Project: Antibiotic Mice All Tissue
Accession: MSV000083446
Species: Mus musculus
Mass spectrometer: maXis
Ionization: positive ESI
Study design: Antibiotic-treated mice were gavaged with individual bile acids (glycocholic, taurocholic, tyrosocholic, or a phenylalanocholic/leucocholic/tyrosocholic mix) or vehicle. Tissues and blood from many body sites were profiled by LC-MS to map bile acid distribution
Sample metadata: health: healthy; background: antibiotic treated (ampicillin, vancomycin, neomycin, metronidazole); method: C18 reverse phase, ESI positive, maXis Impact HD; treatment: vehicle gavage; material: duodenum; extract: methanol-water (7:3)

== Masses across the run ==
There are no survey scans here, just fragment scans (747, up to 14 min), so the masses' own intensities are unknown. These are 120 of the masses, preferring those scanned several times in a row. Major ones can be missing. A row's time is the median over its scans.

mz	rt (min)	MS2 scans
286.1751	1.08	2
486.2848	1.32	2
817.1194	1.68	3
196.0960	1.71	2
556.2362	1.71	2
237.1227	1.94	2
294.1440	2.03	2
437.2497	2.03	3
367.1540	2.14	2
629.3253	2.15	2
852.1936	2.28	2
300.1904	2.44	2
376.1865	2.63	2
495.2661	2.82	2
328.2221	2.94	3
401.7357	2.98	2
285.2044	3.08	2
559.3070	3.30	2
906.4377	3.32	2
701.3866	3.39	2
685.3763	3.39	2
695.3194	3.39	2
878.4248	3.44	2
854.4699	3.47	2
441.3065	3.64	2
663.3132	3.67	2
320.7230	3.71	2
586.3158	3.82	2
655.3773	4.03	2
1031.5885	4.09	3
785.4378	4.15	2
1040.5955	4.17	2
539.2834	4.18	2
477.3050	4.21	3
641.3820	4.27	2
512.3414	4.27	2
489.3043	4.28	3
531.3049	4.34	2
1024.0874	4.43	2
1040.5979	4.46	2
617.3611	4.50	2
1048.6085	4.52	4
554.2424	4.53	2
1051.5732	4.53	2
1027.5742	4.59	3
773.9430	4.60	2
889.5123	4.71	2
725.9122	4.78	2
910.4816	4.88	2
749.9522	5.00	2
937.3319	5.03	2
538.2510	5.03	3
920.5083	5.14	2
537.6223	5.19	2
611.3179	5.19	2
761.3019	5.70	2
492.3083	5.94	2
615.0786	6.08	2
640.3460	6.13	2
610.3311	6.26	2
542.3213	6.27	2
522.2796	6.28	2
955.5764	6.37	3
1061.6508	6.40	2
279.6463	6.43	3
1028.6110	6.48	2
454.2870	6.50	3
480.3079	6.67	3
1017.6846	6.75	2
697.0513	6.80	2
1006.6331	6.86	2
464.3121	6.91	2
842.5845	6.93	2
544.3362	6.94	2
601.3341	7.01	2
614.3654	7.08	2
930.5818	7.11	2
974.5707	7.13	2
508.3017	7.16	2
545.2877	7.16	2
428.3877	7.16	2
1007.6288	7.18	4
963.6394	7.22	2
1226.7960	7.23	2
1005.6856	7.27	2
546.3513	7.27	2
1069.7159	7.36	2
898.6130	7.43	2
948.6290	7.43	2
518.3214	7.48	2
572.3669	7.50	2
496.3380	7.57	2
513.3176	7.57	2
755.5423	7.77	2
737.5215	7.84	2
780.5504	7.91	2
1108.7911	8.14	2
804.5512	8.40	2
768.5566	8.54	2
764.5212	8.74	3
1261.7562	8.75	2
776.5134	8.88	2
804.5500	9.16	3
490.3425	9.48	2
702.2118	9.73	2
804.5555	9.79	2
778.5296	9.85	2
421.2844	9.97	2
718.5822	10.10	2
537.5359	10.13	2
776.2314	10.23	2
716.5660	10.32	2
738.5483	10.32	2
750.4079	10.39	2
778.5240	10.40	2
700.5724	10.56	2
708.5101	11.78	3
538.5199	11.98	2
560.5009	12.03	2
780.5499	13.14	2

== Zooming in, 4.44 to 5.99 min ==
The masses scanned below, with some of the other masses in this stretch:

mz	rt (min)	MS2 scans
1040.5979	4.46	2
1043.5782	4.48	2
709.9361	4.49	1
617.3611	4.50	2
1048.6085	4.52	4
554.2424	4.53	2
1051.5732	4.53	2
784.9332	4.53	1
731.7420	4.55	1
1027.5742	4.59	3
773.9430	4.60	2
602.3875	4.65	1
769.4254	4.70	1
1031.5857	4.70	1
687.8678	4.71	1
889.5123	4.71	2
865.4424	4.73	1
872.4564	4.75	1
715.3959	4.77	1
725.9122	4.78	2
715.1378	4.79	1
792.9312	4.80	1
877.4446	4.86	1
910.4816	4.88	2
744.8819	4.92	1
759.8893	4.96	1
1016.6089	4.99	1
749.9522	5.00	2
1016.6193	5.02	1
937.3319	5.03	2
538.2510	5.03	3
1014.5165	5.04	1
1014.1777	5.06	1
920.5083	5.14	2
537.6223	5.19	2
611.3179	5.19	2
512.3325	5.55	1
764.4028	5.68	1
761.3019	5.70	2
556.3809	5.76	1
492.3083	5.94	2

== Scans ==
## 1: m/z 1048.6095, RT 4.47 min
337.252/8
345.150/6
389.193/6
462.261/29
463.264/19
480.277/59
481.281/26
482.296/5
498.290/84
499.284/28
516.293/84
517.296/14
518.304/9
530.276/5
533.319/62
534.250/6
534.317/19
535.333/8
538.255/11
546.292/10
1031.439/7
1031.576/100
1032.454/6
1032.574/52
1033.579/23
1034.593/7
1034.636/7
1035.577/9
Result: The ion is C52H94N3O14S2+. Another ion of the same compound would help confirm this.
Assigned peaks: 1034.593: C51H92N3O14S2+

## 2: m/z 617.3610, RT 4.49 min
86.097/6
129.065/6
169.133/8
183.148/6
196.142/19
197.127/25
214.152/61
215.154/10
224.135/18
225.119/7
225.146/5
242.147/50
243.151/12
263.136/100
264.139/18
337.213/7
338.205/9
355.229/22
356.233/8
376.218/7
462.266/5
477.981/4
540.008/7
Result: C31H49N6O7+; most likely C31H48N6O7 as [M+H]+. No structure assigned.
Assigned peaks: 86.097: C5H12N+ | 129.065: C5H9N2O2+ | 169.133: C9H17N2O+ | 183.148: C10H19N2O+ | 196.142: C8H16N6+• | 197.127: C10H17N2O2+ | 224.135: C6H18N5O4+ | 225.119: C6H17N4O5+ | 225.146: C9H17N6O+ | 242.147: C9H18N6O2+• | 355.229: C12H31N6O6+ | 376.218: C15H30N5O6+ | 462.266: C23H36N5O5+

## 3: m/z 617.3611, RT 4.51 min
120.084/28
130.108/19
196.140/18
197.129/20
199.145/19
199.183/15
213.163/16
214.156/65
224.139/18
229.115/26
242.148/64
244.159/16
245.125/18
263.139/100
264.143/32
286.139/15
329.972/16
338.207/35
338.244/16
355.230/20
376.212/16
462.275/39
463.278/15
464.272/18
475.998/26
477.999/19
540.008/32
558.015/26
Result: C31H49N6O7+; most likely C31H48N6O7 as [M+H]+. No structure assigned. Class: Polypeptides. This scan alone may not settle the call.
Assigned peaks: 196.140: C5H18N5O3+ | 199.145: C10H19N2O2+ | 213.163: C16H21+ | 224.139: C11H18N3O2+ | 229.115: C8H15N5O3+• | 242.148: C11H20N3O3+ | 263.139: C14H19N2O3+ | 286.139: C12H20N3O5+ | 338.207: C17H28N3O4+ | 338.244: C18H32N3O3+ | 355.230: C12H31N6O6+ | 376.212: C21H30NO5+ | 462.275: C28H36N3O3+ | 464.272: C24H38N3O6+

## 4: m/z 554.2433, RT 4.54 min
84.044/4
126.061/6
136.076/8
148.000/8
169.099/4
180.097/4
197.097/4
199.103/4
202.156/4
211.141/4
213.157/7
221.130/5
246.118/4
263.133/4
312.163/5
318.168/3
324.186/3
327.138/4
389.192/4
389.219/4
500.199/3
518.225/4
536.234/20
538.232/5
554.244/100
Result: Losses from the precursor: H2O to 536.234. By mass alone: 136.076 C8H10NO+, 84.044 C4H6NO+. Often a marker: 136.076 (tyrosine immonium), 84.044 (glutamate or glutamine fragment); isomers are possible. No formula scored well. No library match.

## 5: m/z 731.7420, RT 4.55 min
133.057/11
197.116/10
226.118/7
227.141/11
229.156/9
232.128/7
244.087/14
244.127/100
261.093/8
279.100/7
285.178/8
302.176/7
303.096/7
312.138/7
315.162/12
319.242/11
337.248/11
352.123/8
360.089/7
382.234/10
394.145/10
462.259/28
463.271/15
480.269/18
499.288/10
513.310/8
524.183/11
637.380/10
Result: No formula scored well. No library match.

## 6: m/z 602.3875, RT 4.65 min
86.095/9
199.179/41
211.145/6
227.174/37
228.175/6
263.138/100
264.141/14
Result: C32H52N5O6+; most likely C32H51N5O6 as [M+H]+. No structure assigned.
Assigned peaks: 199.179: C11H23N2O+ | 227.174: C12H23N2O2+ | 263.138: C14H19N2O3+
Structure candidates for C32H51N5O6 [M+H]+, most likely first: CCC(C)C(N)C(=O)NC(C(=O)NC(C(=O)N1CCCC1C(=O)NC(Cc1ccccc1)C(=O)O)C(C)CC)C(C)CC (in silico) (11%) | something else (89%)

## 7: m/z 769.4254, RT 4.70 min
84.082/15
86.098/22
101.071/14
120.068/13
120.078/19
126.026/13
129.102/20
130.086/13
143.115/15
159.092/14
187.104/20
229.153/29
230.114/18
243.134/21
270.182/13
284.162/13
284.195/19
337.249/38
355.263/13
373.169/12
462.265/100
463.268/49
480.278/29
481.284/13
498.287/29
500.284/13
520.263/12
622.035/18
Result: By mass alone: 130.086 C6H12NO2+, 101.071 C4H9N2O+. No formula scored well. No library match.

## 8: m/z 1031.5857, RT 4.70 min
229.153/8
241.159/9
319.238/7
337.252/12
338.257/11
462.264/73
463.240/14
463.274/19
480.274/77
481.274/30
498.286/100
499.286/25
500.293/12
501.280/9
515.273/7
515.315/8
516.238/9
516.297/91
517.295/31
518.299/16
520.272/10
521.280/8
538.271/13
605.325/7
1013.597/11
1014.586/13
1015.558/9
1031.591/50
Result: Best ion formula, uncertain: C52H91N2O14S2+.
Assigned peaks: 229.153: C11H21N2O3+ | 241.159: C17H21O+ | 319.238: C19H31N2O2+ | 338.257: C19H34N2O3+• | 1014.586: C52H90N2O13S2+• | 1015.558: C51H87N2O14S2+ | 1031.591: C52H91N2O14S2+ (precursor)

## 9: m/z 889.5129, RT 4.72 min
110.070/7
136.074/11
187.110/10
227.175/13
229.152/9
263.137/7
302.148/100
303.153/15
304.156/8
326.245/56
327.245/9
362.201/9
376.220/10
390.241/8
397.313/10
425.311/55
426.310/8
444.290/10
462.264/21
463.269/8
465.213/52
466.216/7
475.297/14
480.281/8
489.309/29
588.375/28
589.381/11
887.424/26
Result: Tentatively CC(C)CC(N)C(=O)NC(CC(C)C)C(=O)NC(C(=O)NC(C(=O)NC(Cc1ccc(O)cc1)C(=O)N1CCCC1C(=O)NC(Cc1c[nH]c2ccccc12)C(=O)O)C(C)C)C(C)C or a related isomer (C47H68N8O9, [M+H]+).
Assigned peaks: 136.074: C6H8N4+• | 227.175: C12H23N2O2+ | 302.148: C16H20N3O3+ | 327.245: C10H31N8O4+ | 362.201: C14H28N5O6+ | 426.310: C26H40N3O2+

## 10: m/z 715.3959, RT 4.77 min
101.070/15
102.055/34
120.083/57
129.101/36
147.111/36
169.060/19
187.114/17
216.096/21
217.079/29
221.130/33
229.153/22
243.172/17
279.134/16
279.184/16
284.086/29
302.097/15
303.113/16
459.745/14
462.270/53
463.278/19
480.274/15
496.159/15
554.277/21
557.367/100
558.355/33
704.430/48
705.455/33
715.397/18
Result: By mass alone: 169.060 C7H9N2O3+, 147.111 C6H15N2O2+, 102.055 C4H8NO2+, 101.070 C4H9N2O+. No formula scored well. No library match.

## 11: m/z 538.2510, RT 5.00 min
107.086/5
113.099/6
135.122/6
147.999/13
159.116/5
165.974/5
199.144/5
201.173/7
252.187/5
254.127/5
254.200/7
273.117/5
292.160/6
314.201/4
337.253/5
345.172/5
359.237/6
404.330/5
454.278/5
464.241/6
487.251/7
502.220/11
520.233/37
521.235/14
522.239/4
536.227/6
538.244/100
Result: By mass alone: 159.116 C12H15+, 107.086 C8H11+. No formula scored well. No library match.

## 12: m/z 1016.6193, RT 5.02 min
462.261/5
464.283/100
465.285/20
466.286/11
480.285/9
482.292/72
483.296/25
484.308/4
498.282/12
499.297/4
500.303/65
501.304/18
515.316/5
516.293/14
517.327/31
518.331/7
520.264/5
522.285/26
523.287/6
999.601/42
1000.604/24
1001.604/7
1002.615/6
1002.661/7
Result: The ion is C52H94N3O12S2+. Another ion of the same compound would help confirm this.
Assigned peaks: 999.601: C52H91N2O12S2+ | 1000.604: C52H92N2O12S2+•

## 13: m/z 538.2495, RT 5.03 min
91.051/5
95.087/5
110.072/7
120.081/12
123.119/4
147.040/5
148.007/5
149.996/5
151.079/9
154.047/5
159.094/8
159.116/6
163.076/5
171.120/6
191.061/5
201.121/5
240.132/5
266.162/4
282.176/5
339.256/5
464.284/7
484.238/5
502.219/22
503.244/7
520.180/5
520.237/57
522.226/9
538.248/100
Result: Losses from the precursor: H2O to 520.237. By mass alone: 159.116 C12H15+, 120.081 C8H10N+. Often a marker: 120.081 (phenylalanine immonium); isomers are possible. No formula scored well. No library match.

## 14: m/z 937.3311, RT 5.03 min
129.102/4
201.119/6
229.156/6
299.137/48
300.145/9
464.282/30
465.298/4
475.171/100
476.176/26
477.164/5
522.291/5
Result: Tentatively Bilirubin diglucuronide, C=CC1=C(C)C(=Cc2[nH]c(Cc3[nH]c(C=C4NC(=O)C(C)=C4C=C)c(C)c3CCC(=O)OC3OC(C(=O)O)C(O)C(O)C3O)c(CCC(=O)OC3OC(C(=O)O)C(O)C(O)C3O)c2C)NC1=O or a related isomer (C45H52N4O18, [M+H]+).
Assigned peaks: 129.102: C6H13N2O+ | 299.137: C17H19N2O3+
Structure candidates for C45H52N4O18 [M+H]+, most likely first: Bilirubin diglucuronide, C=CC1=C(C)C(=Cc2[nH]c(Cc3[nH]c(C=C4NC(=O)C(C)=C4C=C)c(C)c3CCC(=O)OC3OC(C(=O)O)C(O)C(O)C3O)c(CCC(=O)OC3OC(C(=O)O)C(O)C(O)C3O)c2C)NC1=O (23%) | C=CC1=C(C)C(=Cc2[nH]c(Cc3[nH]c(C=C4NC(=O)C(C)=C4C=C)c(C)c3CCC(=O)OC3C(O)C(O)OC(C(=O)O)C3O)c(CCC(=O)OC3C(O)C(O)OC(C(=O)O)C3O)c2C)NC1=O (6%) | something else (71%)

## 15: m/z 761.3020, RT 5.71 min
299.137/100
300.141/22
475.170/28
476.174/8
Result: Tentatively Bilirubin glucuronide, C=CC1=C(C)C(=Cc2[nH]c(Cc3[nH]c(C=C4NC(=O)C(C)=C4C=C)c(C)c3CCC(=O)O)c(CCC(=O)OC3OC(C(=O)O)C(O)C(O)C3O)c2C)NC1=O or a related isomer (C39H44N4O12, [M+H]+). Class: Tetrapyrroles and derivatives.
Assigned peaks: 299.137: C17H19N2O3+ | 475.170: C23H27N2O9+
Structure candidates for C39H44N4O12 [M+H]+, most likely first: Bilirubin glucuronide, C=CC1=C(C)C(=Cc2[nH]c(Cc3[nH]c(C=C4NC(=O)C(C)=C4C=C)c(C)c3CCC(=O)O)c(CCC(=O)OC3OC(C(=O)O)C(O)C(O)C3O)c2C)NC1=O (23%) | mono(glucosyluronic acid)bilirubin, C=CC1=C(C)C(=Cc2[nH]c(Cc3[nH]c(C=C4NC(=O)C(C)=C4C=C)c(C)c3CCC(=O)OC3OC(C(=O)O)C(O)C(O)C3O)c(CCC(=O)O)c2C)NC1=O (21%) | C=CC1=C(C)C(=Cc2[nH]c(Cc3[nH]c(C=C4NC(=O)C(C)=C4C=C)c(C)c3CCC(=O)O)c(CCC(=O)OC3C(O)C(O)OC(C(=O)O)C3O)c2C)NC1=O (3%) | C=CC1=C(C)C(=Cc2[nH]c(Cc3[nH]c(C=C4NC(=O)C(C)=C4C=C)c(C)c3CCC(=O)O)c(CCC(=O)OC3C(O)OC(C(=O)O)C(O)C3O)c2C)NC1=O (3%) | something else (50%)

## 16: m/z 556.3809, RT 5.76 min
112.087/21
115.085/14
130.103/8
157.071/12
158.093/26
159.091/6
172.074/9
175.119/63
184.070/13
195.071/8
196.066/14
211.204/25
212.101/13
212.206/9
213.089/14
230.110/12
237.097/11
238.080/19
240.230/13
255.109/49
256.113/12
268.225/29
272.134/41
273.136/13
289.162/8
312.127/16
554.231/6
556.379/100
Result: By mass alone: 159.091 C10H11N2+. No formula scored well. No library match.

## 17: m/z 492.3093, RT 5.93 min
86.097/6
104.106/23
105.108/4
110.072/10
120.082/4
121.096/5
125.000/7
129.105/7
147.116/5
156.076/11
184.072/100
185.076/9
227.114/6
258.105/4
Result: LPC 16:2, C24H46NO7P, [M+H]+; lysophosphatidylcholine by its class-specific fragments.
Assigned peaks: 86.097: C5H12N+ | 104.106: C5H14NO+ | 125.000: C2H6O4P+ | 147.116: C11H15+ | 184.072: C5H15NO4P+

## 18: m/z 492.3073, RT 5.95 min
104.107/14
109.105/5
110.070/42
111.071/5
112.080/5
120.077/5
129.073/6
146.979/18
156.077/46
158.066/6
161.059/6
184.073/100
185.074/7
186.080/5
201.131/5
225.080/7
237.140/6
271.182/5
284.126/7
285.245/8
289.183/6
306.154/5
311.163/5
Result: A weak lead: LPC 16:2, C24H46NO7P, [M+H]+. This scan alone may not settle the call.
Assigned peaks: 104.107: C5H14NO+ | 156.077: C4H15NO3P+ | 161.059: C10H9O2+ | 184.073: C5H15NO4P+ | 284.126: C10H23NO6P+

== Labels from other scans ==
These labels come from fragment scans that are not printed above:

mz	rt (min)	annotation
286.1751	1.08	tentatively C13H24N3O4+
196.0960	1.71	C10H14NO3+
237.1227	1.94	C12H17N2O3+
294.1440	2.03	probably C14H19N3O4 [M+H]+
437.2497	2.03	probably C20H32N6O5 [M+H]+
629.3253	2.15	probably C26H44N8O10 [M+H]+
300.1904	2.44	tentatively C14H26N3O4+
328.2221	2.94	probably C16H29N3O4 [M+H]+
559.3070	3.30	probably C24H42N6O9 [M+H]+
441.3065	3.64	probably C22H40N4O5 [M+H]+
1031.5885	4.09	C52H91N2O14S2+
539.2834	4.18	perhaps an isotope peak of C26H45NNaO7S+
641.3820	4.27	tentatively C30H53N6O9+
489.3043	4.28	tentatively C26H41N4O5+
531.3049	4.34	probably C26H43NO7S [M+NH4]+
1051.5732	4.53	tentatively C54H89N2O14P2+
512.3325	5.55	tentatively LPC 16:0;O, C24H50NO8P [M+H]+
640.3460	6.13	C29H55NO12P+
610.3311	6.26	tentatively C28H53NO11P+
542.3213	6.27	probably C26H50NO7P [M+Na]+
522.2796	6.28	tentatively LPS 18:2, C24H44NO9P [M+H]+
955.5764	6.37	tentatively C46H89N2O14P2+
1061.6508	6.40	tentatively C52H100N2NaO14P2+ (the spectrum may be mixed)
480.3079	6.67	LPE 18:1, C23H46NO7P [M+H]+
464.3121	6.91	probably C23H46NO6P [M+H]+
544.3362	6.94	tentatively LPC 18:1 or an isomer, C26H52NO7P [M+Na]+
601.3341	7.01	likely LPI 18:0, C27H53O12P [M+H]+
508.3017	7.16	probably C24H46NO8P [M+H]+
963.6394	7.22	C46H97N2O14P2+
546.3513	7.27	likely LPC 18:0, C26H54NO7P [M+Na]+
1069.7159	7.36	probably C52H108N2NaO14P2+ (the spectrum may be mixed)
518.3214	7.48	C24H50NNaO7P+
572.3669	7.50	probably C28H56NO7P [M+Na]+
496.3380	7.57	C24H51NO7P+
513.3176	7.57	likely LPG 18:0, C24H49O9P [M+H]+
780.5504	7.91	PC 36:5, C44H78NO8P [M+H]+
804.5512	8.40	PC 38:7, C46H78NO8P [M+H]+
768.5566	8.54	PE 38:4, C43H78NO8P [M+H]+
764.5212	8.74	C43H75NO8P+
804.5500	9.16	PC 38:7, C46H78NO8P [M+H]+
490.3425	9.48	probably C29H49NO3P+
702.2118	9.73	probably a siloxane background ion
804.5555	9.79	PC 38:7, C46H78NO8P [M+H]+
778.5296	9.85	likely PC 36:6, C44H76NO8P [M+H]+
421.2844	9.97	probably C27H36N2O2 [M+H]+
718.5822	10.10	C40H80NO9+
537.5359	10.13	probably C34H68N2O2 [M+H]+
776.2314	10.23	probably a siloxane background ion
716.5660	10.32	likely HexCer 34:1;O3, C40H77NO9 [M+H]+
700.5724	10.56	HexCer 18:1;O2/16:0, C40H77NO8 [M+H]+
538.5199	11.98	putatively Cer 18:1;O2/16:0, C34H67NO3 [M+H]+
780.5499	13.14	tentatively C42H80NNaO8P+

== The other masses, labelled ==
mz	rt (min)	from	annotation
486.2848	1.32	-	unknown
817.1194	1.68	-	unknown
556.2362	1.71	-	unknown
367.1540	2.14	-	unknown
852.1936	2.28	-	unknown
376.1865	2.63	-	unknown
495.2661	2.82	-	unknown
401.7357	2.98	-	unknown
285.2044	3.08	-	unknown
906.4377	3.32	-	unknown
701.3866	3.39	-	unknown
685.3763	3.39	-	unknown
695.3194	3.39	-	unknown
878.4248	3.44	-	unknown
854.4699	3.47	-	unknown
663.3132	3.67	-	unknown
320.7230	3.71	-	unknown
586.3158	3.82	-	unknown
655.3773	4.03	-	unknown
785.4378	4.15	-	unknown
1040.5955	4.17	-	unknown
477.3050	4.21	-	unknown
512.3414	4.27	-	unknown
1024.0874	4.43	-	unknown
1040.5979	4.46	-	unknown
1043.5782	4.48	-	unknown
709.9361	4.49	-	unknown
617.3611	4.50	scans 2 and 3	probably C31H48N6O7 [M+H]+
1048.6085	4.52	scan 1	probably C52H94N3O14S2+
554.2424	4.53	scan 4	unknown
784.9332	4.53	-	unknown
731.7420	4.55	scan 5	unknown
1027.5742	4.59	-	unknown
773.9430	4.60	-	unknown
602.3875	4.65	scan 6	probably C32H51N5O6 [M+H]+
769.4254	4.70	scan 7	unknown
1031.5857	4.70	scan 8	tentatively C52H91N2O14S2+
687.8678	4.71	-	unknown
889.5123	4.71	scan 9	tentatively CC(C)CC(N)C(=O)NC(CC(C)C)C(=O)NC(C(=O)NC(C(=O)NC(Cc1ccc(O)cc1)C(=O)N1CCCC1C(=O)NC(Cc1c[nH]c2ccccc12)C(=O)O)C(C)C)C(C)C or an isomer, C47H68N8O9 [M+H]+
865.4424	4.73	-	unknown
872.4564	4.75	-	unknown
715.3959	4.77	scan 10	unknown
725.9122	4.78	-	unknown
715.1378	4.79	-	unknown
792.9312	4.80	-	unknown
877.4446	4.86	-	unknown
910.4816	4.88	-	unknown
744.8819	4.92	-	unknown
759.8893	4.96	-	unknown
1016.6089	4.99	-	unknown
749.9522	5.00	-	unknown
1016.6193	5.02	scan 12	probably C52H94N3O12S2+
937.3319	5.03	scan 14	tentatively Bilirubin diglucuronide or an isomer, C45H52N4O18 [M+H]+
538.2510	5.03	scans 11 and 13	unknown
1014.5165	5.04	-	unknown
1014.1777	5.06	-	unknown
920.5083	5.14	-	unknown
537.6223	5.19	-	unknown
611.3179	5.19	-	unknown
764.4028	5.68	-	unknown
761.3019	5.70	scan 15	tentatively Bilirubin glucuronide or an isomer, C39H44N4O12 [M+H]+
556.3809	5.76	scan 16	unknown
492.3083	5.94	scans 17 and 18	LPC 16:2, C24H46NO7P [M+H]+
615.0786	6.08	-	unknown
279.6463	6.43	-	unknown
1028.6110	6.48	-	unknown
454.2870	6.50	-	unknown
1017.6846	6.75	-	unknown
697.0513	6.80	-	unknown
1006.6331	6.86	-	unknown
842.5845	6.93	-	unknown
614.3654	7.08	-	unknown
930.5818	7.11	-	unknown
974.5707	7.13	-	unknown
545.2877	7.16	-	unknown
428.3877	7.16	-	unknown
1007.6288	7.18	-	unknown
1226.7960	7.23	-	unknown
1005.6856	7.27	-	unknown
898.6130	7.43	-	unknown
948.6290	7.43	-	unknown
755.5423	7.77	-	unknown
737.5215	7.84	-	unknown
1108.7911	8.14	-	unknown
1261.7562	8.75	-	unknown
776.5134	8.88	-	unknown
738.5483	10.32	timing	probably [M+Na]+ of the molecule that gives 716.5660 (likely HexCer 34:1;O3)
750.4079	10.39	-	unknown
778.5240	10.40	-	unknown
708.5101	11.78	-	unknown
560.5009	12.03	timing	probably [M+Na]+ of the molecule that gives 538.5199 (putatively Cer 18:1;O2/16:0)

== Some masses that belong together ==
- At 10.32 min, 2 masses probably come from one molecule, likely HexCer 34:1;O3 (C40H77NO9): 716.5660 [M+H]+ and 738.5483 [M+Na]+.
- At 11.98 min, 2 masses probably come from one molecule, putatively Cer 18:1;O2/16:0 (C34H67NO3): 538.5199 [M+H]+ and 560.5009 [M+Na]+.